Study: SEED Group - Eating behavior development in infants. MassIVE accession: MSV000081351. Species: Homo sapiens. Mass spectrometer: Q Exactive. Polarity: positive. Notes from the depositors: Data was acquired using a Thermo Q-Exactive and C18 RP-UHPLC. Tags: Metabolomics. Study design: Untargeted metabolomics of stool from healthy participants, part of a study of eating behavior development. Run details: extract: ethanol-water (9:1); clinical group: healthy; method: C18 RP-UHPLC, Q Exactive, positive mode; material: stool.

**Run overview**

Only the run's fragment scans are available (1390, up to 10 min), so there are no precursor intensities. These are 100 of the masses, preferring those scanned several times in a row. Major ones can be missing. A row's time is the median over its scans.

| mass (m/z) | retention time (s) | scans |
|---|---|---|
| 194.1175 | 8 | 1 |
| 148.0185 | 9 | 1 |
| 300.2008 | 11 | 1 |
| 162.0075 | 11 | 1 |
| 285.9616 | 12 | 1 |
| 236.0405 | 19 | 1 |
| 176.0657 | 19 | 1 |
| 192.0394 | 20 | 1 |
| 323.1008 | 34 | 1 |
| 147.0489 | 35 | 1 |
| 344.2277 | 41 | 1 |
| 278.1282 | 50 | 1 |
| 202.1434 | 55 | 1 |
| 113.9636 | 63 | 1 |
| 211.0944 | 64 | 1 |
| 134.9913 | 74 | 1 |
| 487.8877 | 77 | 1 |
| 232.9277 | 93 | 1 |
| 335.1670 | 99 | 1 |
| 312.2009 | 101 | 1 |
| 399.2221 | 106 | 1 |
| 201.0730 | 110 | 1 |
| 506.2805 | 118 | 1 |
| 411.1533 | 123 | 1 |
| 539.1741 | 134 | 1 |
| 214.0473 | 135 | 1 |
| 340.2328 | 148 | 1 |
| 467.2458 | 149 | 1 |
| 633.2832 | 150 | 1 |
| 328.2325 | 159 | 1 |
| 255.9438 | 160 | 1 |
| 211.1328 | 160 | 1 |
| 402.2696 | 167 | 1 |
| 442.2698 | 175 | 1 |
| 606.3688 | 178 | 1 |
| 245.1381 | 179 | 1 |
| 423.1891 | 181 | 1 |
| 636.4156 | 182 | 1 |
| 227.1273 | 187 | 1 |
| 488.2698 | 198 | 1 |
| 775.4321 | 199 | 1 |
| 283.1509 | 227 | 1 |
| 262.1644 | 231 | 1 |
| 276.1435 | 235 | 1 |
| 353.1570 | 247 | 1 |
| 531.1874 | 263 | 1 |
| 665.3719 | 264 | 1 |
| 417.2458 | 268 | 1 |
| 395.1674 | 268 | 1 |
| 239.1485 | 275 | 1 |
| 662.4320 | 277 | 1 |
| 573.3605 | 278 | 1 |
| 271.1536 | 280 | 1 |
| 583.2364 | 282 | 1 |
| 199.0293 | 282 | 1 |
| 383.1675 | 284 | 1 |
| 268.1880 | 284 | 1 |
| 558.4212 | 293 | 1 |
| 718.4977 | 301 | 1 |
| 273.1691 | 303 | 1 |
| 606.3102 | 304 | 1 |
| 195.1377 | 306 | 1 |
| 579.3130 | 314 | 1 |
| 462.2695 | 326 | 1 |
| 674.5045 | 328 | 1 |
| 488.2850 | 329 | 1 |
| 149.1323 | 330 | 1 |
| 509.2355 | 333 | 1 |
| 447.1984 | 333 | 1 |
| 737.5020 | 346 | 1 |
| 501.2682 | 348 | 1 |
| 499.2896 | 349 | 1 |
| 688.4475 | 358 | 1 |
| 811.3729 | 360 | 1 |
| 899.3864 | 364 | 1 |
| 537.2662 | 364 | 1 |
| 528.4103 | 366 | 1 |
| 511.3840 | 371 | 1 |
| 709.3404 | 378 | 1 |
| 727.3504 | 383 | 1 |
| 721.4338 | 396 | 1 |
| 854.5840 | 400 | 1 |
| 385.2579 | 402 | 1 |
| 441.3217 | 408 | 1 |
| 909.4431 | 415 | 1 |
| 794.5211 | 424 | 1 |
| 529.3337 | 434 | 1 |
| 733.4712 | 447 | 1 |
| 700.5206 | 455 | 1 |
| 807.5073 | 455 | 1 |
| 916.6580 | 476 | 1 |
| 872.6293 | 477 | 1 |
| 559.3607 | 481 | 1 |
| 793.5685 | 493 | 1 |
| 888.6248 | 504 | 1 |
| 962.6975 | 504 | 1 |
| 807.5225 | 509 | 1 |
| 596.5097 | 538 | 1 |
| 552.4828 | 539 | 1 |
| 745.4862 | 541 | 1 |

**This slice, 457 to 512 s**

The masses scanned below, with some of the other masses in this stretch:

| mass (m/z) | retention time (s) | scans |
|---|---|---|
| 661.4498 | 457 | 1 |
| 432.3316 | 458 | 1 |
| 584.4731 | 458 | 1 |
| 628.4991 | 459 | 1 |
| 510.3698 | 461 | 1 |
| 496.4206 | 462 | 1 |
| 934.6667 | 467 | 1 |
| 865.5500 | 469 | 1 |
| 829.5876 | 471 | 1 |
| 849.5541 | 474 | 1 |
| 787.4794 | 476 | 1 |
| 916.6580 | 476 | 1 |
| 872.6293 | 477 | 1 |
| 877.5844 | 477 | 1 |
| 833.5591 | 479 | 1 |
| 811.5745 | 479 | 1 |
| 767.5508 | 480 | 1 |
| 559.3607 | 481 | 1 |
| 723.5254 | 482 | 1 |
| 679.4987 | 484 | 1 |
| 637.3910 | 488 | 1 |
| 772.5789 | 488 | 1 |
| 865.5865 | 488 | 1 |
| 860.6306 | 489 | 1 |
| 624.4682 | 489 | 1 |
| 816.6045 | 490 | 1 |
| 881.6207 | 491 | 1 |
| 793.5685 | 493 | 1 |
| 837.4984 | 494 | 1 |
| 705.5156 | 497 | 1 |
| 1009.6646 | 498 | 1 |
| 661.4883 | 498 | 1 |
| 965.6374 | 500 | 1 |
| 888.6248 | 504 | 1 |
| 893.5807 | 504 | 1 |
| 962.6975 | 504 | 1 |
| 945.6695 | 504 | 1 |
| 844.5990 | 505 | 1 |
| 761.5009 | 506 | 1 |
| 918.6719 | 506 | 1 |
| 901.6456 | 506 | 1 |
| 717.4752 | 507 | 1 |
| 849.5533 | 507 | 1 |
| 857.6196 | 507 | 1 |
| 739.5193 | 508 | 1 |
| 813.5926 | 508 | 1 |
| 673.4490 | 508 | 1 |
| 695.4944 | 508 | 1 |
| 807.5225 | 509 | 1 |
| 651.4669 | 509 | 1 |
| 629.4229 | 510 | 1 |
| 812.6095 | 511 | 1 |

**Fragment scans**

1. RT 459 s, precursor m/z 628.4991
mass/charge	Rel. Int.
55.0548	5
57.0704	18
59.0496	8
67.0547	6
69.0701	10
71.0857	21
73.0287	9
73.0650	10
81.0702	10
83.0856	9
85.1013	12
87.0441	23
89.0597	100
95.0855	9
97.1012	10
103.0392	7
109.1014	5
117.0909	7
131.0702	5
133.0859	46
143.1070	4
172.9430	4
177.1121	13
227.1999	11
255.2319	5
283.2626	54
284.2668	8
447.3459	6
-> Ion formula probably C32H70NO10+.
Chance of each structure for C32H66O10 [M+NH4]+:
  0.38 CCCCCCCCCCCCCCOCCOCCOCCOCCOCCOCCOCCOCCOCCO
  0.62 not listed
Fragment ions:
  m/z 283.2626 C18H35O2+
  m/z 255.2319 C16H31O2+
  m/z 227.1999 C14H27O2+
  m/z 177.1121 C8H17O4+
  m/z 143.1070 C8H15O2+
  m/z 131.0702 C6H11O3+
  m/z 117.0909 C6H13O2+
  m/z 109.1014 C8H13+
  m/z 103.0392 C4H7O3+
  m/z 97.1012 C7H13+
  m/z 95.0855 C7H11+
  m/z 89.0597 C4H9O2+
  m/z 87.0441 C4H7O2+
  m/z 85.1013 C6H13+
  m/z 83.0856 C6H11+
  m/z 81.0702 C6H9+
  m/z 73.0650 C4H9O+
  m/z 73.0287 C3H5O2+
  m/z 71.0857 C5H11+
  m/z 69.0701 C5H9+
  m/z 67.0547 C5H7+
  m/z 59.0496 C3H7O+
  m/z 57.0704 C4H9+
  m/z 55.0548 C4H7+

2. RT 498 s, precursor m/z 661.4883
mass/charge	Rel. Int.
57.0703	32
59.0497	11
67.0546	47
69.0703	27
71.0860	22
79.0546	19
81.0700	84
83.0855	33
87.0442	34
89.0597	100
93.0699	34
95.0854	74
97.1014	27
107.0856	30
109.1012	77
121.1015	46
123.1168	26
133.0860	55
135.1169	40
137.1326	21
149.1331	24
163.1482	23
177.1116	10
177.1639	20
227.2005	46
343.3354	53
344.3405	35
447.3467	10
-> C34H70NaO10+; most likely C34H70O10 as [M+Na]+. No structure assigned. Another ion of the same compound would help confirm this.
Fragment ions:
  m/z 343.3354 C25H43+
  m/z 227.2005 C14H27O2+
  m/z 177.1639 C13H21+
  m/z 163.1482 C12H19+
  m/z 149.1331 C11H17+
  m/z 137.1326 C10H17+
  m/z 135.1169 C10H15+
  m/z 123.1168 C9H15+
  m/z 121.1015 C9H13+
  m/z 109.1012 C8H13+
  m/z 107.0856 C8H11+
  m/z 97.1014 C7H13+
  m/z 95.0854 C7H11+
  m/z 93.0699 C7H9+
  m/z 87.0442 C4H7O2+
  m/z 83.0855 C6H11+
  m/z 81.0700 C6H9+
  m/z 79.0546 C6H7+
  m/z 71.0860 C5H11+
  m/z 69.0703 C5H9+
  m/z 67.0546 C5H7+
  m/z 59.0497 C3H7O+
  m/z 57.0703 C4H9+

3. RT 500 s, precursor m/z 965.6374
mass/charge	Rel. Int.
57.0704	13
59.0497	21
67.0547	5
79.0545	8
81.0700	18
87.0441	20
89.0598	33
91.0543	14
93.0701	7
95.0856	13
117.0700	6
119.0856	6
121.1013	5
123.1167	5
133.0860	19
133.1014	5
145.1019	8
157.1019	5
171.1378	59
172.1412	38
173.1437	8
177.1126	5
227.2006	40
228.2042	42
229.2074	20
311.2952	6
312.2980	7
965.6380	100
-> Small ions: 171.1378 C10H19O2+, 123.1167 C9H15+, 121.1013 C9H13+, 119.0856 C9H11+, 117.0700 C9H9+, 95.0856 C7H11+, 93.0701 C7H9+, 91.0543 C7H7+, 89.0598 C4H9O2+, 87.0441 C4H7O2+, 81.0700 C6H9+, 79.0545 C6H7+, 67.0547 C5H7+, 59.0497 C3H7O+, 57.0704 C4H9+. No confident formula. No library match.

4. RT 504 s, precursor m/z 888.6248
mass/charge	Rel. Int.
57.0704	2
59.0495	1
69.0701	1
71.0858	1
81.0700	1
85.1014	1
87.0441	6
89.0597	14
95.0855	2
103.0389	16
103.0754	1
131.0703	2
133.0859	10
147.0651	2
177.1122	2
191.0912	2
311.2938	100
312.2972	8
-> Tentatively CCCCCCCCCCCCCCCCCC(=O)OCCOCCOCCOCCOCCOCCOCCOCCOCCOCCOCCOCCOCC(=O)O or a related isomer (C44H86O16, [M+NH4]+).
Fragment ions:
  m/z 311.2938 C20H39O2+
  m/z 103.0389 C4H7O3+
  m/z 89.0597 C4H9O2+
  m/z 87.0441 C4H7O2+

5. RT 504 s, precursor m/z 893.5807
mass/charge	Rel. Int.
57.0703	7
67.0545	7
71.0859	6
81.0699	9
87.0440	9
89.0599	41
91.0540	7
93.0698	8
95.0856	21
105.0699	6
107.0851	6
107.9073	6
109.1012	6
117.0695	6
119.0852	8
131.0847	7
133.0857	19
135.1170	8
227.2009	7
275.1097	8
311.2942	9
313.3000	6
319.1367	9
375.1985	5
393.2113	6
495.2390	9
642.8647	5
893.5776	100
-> Comes out with scan 4, and together they fit one molecule, C44H86O16, as [M+NH4]+ there and [M+Na]+ here. Tentatively CCCCCCCCCCCCCCCCCC(=O)OCCOCCOCCOCCOCCOCCOCCOCCOCCOCCOCCOCCOCC(=O)O or a related isomer (C44H86O16, [M+Na]+). Another ion of the same compound would help confirm this.
Fragment ions:
  m/z 893.5776 C44H86NaO16+ precursor
  m/z 393.2113 C18H33O9+
  m/z 375.1985 C16H32NaO8+
  m/z 319.1367 C12H24NaO8+
  m/z 311.2942 C20H39O2+
  m/z 275.1097 C10H20NaO7+
  m/z 227.2009 C14H27O2+
  m/z 135.1170 C10H15+
  m/z 131.0847 C10H11+
  m/z 119.0852 C9H11+
  m/z 117.0695 C9H9+
  m/z 109.1012 C8H13+
  m/z 107.0851 C8H11+
  m/z 105.0699 C8H9+
  m/z 95.0856 C7H11+
  m/z 93.0698 C7H9+
  m/z 91.0540 C7H7+
  m/z 89.0599 C4H9O2+
  m/z 87.0440 C4H7O2+
  m/z 81.0699 C6H9+
  m/z 71.0859 C5H11+
  m/z 67.0545 C5H7+
  m/z 57.0703 C4H9+

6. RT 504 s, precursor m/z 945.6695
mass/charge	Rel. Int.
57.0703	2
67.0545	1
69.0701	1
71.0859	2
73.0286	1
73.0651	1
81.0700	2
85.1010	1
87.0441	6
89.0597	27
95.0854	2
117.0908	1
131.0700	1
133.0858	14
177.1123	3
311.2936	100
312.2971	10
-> Ion formula probably C48H97O17+.
Fragment ions:
  m/z 311.2936 C20H39O2+
  m/z 89.0597 C4H9O2+
  m/z 87.0441 C4H7O2+

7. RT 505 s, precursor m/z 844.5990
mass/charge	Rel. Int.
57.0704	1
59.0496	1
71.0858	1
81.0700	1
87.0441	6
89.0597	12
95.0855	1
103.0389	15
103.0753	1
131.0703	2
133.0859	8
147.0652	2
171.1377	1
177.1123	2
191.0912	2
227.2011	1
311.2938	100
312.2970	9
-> Tentatively CCCCCCCCCCCCCCCCCC(=O)OCCOCCOCCOCCOCCOCCOCCOCCOCCOCCOCCOCC(=O)O or a related isomer (C42H82O15, [M+NH4]+).
Fragment ions:
  m/z 311.2938 C20H39O2+
  m/z 103.0389 C4H7O3+
  m/z 89.0597 C4H9O2+
  m/z 87.0441 C4H7O2+

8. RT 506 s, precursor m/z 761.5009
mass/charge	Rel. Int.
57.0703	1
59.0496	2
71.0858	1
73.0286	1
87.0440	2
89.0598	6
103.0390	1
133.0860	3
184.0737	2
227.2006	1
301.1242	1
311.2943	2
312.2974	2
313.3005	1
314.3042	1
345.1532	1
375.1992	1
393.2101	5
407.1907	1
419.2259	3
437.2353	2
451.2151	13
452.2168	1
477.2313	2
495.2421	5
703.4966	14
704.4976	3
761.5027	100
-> Likely CCCCCCCCCCCCCCCCCC(=O)OCCOCCOCCOCCOCCOCCOCCOCCOCCOCC(=O)O or a close isomer (C38H74O13, [M+Na]+).
Fragment ions:
  m/z 761.5027 C38H74NaO13+ precursor
  m/z 477.2313 C20H38NaO11+
  m/z 451.2151 C18H36NaO11+
  m/z 437.2353 C18H38NaO10+
  m/z 407.1907 C18H31O10+
  m/z 393.2101 C16H34NaO9+
  m/z 375.1992 C16H32NaO8+
  m/z 311.2943 C20H39O2+
  m/z 89.0598 C4H9O2+
  m/z 87.0440 C4H7O2+
  m/z 71.0858 C5H11+
  m/z 59.0496 C3H7O+
  m/z 57.0703 C4H9+

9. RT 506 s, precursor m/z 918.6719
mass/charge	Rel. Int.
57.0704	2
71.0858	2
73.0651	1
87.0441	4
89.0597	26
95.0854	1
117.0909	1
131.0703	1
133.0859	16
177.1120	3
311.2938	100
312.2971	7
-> Likely CCCCCCCCCCCCCCCCCC(=O)OCCOCCOCCOCCOCCOCCOCCOCCOCCOCCOCCOCCOCCOCCO or a close isomer (C46H92O16, [M+NH4]+).
Fragment ions:
  m/z 311.2938 C20H39O2+
  m/z 89.0597 C4H9O2+

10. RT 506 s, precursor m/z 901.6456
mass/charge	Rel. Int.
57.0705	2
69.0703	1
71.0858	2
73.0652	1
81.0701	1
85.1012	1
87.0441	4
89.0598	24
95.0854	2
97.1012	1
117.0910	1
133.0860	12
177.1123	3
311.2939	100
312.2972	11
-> Appears at about the same time as scan 9, and together they fit one molecule, C46H92O16, as [M+NH4]+ there and [M+H]+ here. So this ion is probably C46H93O16+.
Chance of each structure for C46H92O16 [M+H]+:
  0.49 CCCCCCCCCCCCCCCCCC(=O)OCCOCCOCCOCCOCCOCCOCCOCCOCCOCCOCCOCCOCCOCCO
  0.51 not listed
Fragment ions:
  m/z 311.2939 C20H39O2+
  m/z 89.0598 C4H9O2+

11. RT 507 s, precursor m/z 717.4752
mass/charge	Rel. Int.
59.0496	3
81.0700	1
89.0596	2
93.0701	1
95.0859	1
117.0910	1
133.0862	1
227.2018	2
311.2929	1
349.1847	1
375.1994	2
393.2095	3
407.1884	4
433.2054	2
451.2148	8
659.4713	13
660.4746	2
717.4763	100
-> C36H70NaO12+; most likely C36H70O12 as [M+Na]+. No structure assigned.
Chance of each structure for C36H70O12 [M+Na]+:
  0.43 CCCCCCCCCCCCCCCCCC(=O)OCCOCCOCCOCCOCCOCCOCCOCCOCC(=O)O
  0.57 not listed
Fragment ions:
  m/z 717.4763 C36H70NaO12+ precursor
  m/z 451.2148 C18H36NaO11+
  m/z 433.2054 C18H34NaO10+
  m/z 407.1884 C16H32NaO10+
  m/z 393.2095 C16H34NaO9+
  m/z 375.1994 C16H32NaO8+
  m/z 349.1847 C16H29O8+
  m/z 117.0910 C6H13O2+
  m/z 95.0859 C7H11+
  m/z 89.0596 C4H9O2+
  m/z 81.0700 C6H9+
  m/z 59.0496 C3H7O+

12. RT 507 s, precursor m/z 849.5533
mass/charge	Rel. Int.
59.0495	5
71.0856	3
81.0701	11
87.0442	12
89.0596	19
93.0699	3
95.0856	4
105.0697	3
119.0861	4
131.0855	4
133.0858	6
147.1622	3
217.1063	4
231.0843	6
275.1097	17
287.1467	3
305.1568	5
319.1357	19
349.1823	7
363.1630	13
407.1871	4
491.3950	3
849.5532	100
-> Appears at about the same time as scan 7, and the two masses fit one molecule, C42H82O15, as [M+NH4]+ there and [M+Na]+ here. That would make the ion C42H82NaO15+.
Fragment ions:
  m/z 849.5532 C42H82NaO15+ precursor
  m/z 491.3950 C27H55O7+
  m/z 407.1871 C16H32NaO10+
  m/z 363.1630 C14H28NaO9+
  m/z 349.1823 C14H30NaO8+
  m/z 319.1357 C12H24NaO8+
  m/z 305.1568 C12H26NaO7+
  m/z 287.1467 C12H24NaO6+
  m/z 275.1097 C10H20NaO7+
  m/z 231.0843 C8H16NaO6+
  m/z 217.1063 C10H17O5+
  m/z 131.0855 C10H11+
  m/z 119.0861 C9H11+
  m/z 105.0697 C8H9+
  m/z 95.0856 C7H11+
  m/z 93.0699 C7H9+
  m/z 89.0596 C4H9O2+
  m/z 87.0442 C4H7O2+
  m/z 81.0701 C6H9+
  m/z 71.0856 C5H11+
  m/z 59.0495 C3H7O+

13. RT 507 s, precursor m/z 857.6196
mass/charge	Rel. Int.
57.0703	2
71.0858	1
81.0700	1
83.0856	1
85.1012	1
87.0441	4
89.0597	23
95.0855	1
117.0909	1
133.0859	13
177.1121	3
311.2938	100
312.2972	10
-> Ion formula probably C44H89O15+.
Fragment ions:
  m/z 311.2938 C20H39O2+
  m/z 89.0597 C4H9O2+

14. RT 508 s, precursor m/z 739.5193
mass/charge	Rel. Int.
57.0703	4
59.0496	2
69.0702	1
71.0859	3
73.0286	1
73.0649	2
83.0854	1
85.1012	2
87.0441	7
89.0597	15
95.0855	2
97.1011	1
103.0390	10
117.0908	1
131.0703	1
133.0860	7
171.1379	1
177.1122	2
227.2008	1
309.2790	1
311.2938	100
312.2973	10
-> Elutes with scan 8, and together they fit one molecule, C38H74O13, as [M+Na]+ there and [M+H]+ here. Likely CCCCCCCCCCCCCCCCCC(=O)OCCOCCOCCOCCOCCOCCOCCOCCOCCOCC(=O)O or a close isomer (C38H74O13, [M+H]+).
Fragment ions:
  m/z 311.2938 C20H39O2+
  m/z 103.0390 C4H7O3+
  m/z 89.0597 C4H9O2+
  m/z 87.0441 C4H7O2+

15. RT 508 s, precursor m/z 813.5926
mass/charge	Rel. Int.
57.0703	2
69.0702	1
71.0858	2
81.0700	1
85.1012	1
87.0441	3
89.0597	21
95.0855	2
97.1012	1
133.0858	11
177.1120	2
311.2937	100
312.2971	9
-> Tentatively CCCCCCCCCCCCCCCCCC(=O)OCCOCCOCCOCCOCCOCCOCCOCCOCCOCCOCCOCCO or a related isomer (C42H84O14, [M+H]+).
Fragment ions:
  m/z 311.2937 C20H39O2+
  m/z 89.0597 C4H9O2+

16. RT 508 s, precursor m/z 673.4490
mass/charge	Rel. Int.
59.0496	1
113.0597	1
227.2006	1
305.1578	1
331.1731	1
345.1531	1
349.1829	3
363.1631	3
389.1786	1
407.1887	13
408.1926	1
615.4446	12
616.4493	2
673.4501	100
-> Tentatively CCCCCCCCCCCCCCCCCC(=O)OCCOCCOCCOCCOCCOCCOCCOCC(=O)O or a related isomer (C34H66O11, [M+Na]+).
Fragment ions:
  m/z 673.4501 C34H66NaO11+ precursor
  m/z 407.1887 C16H32NaO10+
  m/z 389.1786 C16H30NaO9+
  m/z 363.1631 C14H28NaO9+
  m/z 349.1829 C14H30NaO8+
  m/z 331.1731 C14H28NaO7+
  m/z 305.1578 C12H26NaO7+
  m/z 227.2006 C14H27O2+
  m/z 113.0597 C6H9O2+
  m/z 59.0496 C3H7O+

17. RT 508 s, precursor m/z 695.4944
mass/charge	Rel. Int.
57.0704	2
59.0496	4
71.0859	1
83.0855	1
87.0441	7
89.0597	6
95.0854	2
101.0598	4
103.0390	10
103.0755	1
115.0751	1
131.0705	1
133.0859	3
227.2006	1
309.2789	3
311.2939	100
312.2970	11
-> Comes out with scan 11, and the two masses fit one molecule, C36H70O12, as [M+Na]+ there and [M+H]+ here. Likely CCCCCCCCCCCCCCCCCC(=O)OCCOCCOCCOCCOCCOCCOCCOCCOCC(=O)O or a close isomer (C36H70O12, [M+H]+).
Fragment ions:
  m/z 311.2939 C20H39O2+
  m/z 103.0390 C4H7O3+
  m/z 89.0597 C4H9O2+
  m/z 87.0441 C4H7O2+

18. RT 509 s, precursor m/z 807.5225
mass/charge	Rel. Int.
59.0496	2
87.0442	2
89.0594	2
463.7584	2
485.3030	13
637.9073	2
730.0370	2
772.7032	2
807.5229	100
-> Small ions: 89.0594 C4H9O2+, 87.0442 C4H7O2+, 59.0496 C3H7O+. No confident formula. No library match.

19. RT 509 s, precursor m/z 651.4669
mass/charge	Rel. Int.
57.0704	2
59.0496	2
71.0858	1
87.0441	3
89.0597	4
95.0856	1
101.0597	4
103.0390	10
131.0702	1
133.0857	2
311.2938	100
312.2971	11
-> Appears at about the same time as scan 16, and together they fit one molecule, C34H66O11, as [M+Na]+ there and [M+H]+ here. Tentatively CCCCCCCCCCCCCCCCCC(=O)OCCOCCOCCOCCOCCOCCOCCOCC(=O)O or a related isomer (C34H66O11, [M+H]+).
Fragment ions:
  m/z 311.2938 C20H39O2+
  m/z 103.0390 C4H7O3+
  m/z 101.0597 C5H9O2+

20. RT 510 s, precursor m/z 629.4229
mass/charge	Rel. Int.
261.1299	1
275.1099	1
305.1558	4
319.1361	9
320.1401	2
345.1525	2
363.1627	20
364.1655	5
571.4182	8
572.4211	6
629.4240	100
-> Tentatively CCCCCCCCCCCCCCCCCC(=O)OCCOCCOCCOCCOCCOCCOCC(=O)O or a related isomer (C32H62O10, [M+Na]+).
Fragment ions:
  m/z 629.4240 C32H62NaO10+ precursor
  m/z 363.1627 C14H28NaO9+
  m/z 345.1525 C14H26NaO8+
  m/z 319.1361 C12H24NaO8+
  m/z 305.1558 C12H26NaO7+
  m/z 275.1099 C10H20NaO7+

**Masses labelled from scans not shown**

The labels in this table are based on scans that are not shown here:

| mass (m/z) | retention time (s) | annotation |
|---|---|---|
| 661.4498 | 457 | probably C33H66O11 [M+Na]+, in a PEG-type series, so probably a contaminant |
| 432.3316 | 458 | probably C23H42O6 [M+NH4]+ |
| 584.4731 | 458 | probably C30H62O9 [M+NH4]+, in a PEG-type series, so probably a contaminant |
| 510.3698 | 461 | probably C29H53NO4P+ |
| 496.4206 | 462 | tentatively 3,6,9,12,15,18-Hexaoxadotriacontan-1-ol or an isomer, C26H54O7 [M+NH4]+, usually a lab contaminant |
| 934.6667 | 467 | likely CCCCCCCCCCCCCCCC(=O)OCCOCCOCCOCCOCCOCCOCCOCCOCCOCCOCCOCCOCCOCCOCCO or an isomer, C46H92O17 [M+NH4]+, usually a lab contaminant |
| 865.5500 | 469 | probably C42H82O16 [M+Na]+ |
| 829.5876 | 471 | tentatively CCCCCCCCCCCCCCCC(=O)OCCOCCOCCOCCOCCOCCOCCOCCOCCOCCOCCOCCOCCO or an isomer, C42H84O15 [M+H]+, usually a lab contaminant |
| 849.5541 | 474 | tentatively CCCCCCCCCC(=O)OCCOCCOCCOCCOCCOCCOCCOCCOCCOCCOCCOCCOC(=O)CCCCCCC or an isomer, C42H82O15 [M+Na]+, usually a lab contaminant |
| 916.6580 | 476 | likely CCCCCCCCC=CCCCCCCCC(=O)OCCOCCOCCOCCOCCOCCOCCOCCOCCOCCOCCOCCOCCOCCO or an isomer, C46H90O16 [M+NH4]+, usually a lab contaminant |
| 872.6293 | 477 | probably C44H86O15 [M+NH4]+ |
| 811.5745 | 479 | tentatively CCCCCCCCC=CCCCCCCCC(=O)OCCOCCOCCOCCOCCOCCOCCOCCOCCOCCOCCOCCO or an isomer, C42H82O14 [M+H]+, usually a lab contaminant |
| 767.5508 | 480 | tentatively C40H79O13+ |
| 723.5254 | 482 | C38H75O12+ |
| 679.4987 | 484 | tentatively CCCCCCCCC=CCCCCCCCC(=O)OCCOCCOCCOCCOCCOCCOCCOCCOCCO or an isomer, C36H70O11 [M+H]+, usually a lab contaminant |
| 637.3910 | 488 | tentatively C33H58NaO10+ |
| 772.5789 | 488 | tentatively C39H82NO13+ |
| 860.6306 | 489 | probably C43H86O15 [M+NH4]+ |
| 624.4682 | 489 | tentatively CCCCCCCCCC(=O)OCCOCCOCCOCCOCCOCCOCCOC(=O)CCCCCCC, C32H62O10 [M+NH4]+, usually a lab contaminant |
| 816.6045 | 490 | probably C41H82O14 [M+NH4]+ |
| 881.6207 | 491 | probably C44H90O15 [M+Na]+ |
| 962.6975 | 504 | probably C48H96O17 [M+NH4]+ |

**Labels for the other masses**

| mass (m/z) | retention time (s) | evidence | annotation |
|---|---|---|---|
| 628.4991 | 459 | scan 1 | tentatively C32H70NO10+, in a PEG-type series, so probably a contaminant |
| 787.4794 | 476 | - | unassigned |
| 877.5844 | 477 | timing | probably [M+Na]+ of the molecule that gives 872.6293 (C44H86O15) |
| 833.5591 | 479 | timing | probably [M+Na]+ of the molecule that gives 811.5745 (C42H82O14), usually a lab contaminant |
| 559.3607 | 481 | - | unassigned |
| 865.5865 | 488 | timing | probably [M+Na]+ of the molecule that gives 860.6306 (C43H86O15) |
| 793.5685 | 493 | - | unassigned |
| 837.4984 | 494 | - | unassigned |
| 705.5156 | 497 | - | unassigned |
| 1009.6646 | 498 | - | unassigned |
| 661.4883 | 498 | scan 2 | probably C34H70O10 [M+Na]+ |
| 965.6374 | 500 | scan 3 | unassigned |
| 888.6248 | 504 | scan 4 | tentatively CCCCCCCCCCCCCCCCCC(=O)OCCOCCOCCOCCOCCOCCOCCOCCOCCOCCOCCOCCOCC(=O)O or an isomer, C44H86O16 [M+NH4]+, usually a lab contaminant |
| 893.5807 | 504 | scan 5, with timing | probably [M+Na]+ of the molecule that gives 888.6248 (C44H86O16), usually a lab contaminant |
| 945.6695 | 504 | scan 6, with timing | probably [M+H]+ of the molecule that gives 962.6975 (C48H96O17) |
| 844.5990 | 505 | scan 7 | tentatively CCCCCCCCCCCCCCCCCC(=O)OCCOCCOCCOCCOCCOCCOCCOCCOCCOCCOCCOCC(=O)O or an isomer, C42H82O15 [M+NH4]+, usually a lab contaminant |
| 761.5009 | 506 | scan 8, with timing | probably [M+Na]+ of the molecule that gives 739.5193 (C38H74O13), usually a lab contaminant |
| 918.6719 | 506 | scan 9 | likely CCCCCCCCCCCCCCCCCC(=O)OCCOCCOCCOCCOCCOCCOCCOCCOCCOCCOCCOCCOCCOCCO or an isomer, C46H92O16 [M+NH4]+, usually a lab contaminant |
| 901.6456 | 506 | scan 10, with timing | probably [M+H]+ of the molecule that gives 918.6719 (C46H92O16), usually a lab contaminant |
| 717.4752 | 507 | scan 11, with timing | probably [M+Na]+ of the molecule that gives 695.4944 (C36H70O12), usually a lab contaminant |
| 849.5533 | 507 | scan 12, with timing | probably [M+Na]+ of the molecule that gives 844.5990 (C42H82O15), usually a lab contaminant |
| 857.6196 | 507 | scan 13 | tentatively C44H89O15+ |
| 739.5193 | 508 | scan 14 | likely CCCCCCCCCCCCCCCCCC(=O)OCCOCCOCCOCCOCCOCCOCCOCCOCCOCC(=O)O or an isomer, C38H74O13 [M+H]+, usually a lab contaminant |
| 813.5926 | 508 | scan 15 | tentatively CCCCCCCCCCCCCCCCCC(=O)OCCOCCOCCOCCOCCOCCOCCOCCOCCOCCOCCOCCO or an isomer, C42H84O14 [M+H]+, usually a lab contaminant |
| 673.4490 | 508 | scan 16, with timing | probably [M+Na]+ of the molecule that gives 651.4669 (C34H66O11), usually a lab contaminant |
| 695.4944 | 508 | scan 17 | likely CCCCCCCCCCCCCCCCCC(=O)OCCOCCOCCOCCOCCOCCOCCOCCOCC(=O)O or an isomer, C36H70O12 [M+H]+, usually a lab contaminant |
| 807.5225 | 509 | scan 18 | unassigned |
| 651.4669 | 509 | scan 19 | tentatively CCCCCCCCCCCCCCCCCC(=O)OCCOCCOCCOCCOCCOCCOCCOCC(=O)O or an isomer, C34H66O11 [M+H]+, usually a lab contaminant |
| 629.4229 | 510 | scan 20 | tentatively CCCCCCCCCCCCCCCCCC(=O)OCCOCCOCCOCCOCCOCCOCC(=O)O or an isomer, C32H62O10 [M+Na]+, usually a lab contaminant |
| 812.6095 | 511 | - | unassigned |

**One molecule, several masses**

- At 477 s, 2 masses probably come from one molecule, C44H86O15: 872.6293 [M+NH4]+ and 877.5844 [M+Na]+.
- At 479 s, 2 masses probably come from one molecule, tentatively CCCCCCCCC=CCCCCCCCC(=O)OCCOCCOCCOCCOCCOCCOCCOCCOCCOCCOCCOCCO or an isomer (C42H82O14), usually a lab contaminant: 811.5745 [M+H]+ and 833.5591 [M+Na]+.
- At 489 s, 2 masses probably come from one molecule, C43H86O15: 860.6306 [M+NH4]+ and 865.5865 [M+Na]+.
- At 504 s, 2 masses probably come from one molecule, tentatively CCCCCCCCCCCCCCCCCC(=O)OCCOCCOCCOCCOCCOCCOCCOCCOCCOCCOCCOCCOCC(=O)O or an isomer (C44H86O16), usually a lab contaminant: 888.6248 [M+NH4]+ and 893.5807 [M+Na]+.
- At 504 s, 2 masses probably come from one molecule, C48H96O17: 962.6975 [M+NH4]+ and 945.6695 [M+H]+.
- At 505 s, 2 masses probably come from one molecule, tentatively CCCCCCCCCCCCCCCCCC(=O)OCCOCCOCCOCCOCCOCCOCCOCCOCCOCCOCCOCC(=O)O or an isomer (C42H82O15), usually a lab contaminant: 844.5990 [M+NH4]+ and 849.5533 [M+Na]+.
- At 506 s, 2 masses probably come from one molecule, likely CCCCCCCCCCCCCCCCCC(=O)OCCOCCOCCOCCOCCOCCOCCOCCOCCOCCOCCOCCOCCOCCO or an isomer (C46H92O16), usually a lab contaminant: 918.6719 [M+NH4]+ and 901.6456 [M+H]+.
- At 508 s, 2 masses probably come from one molecule, likely CCCCCCCCCCCCCCCCCC(=O)OCCOCCOCCOCCOCCOCCOCCOCCOCCOCC(=O)O or an isomer (C38H74O13), usually a lab contaminant: 739.5193 [M+H]+ and 761.5009 [M+Na]+.
- At 508 s, 2 masses probably come from one molecule, likely CCCCCCCCCCCCCCCCCC(=O)OCCOCCOCCOCCOCCOCCOCCOCCOCC(=O)O or an isomer (C36H70O12), usually a lab contaminant: 695.4944 [M+H]+ and 717.4752 [M+Na]+.
- At 509 s, 2 masses probably come from one molecule, tentatively CCCCCCCCCCCCCCCCCC(=O)OCCOCCOCCOCCOCCOCCOCCOCC(=O)O or an isomer (C34H66O11), usually a lab contaminant: 651.4669 [M+H]+ and 673.4490 [M+Na]+.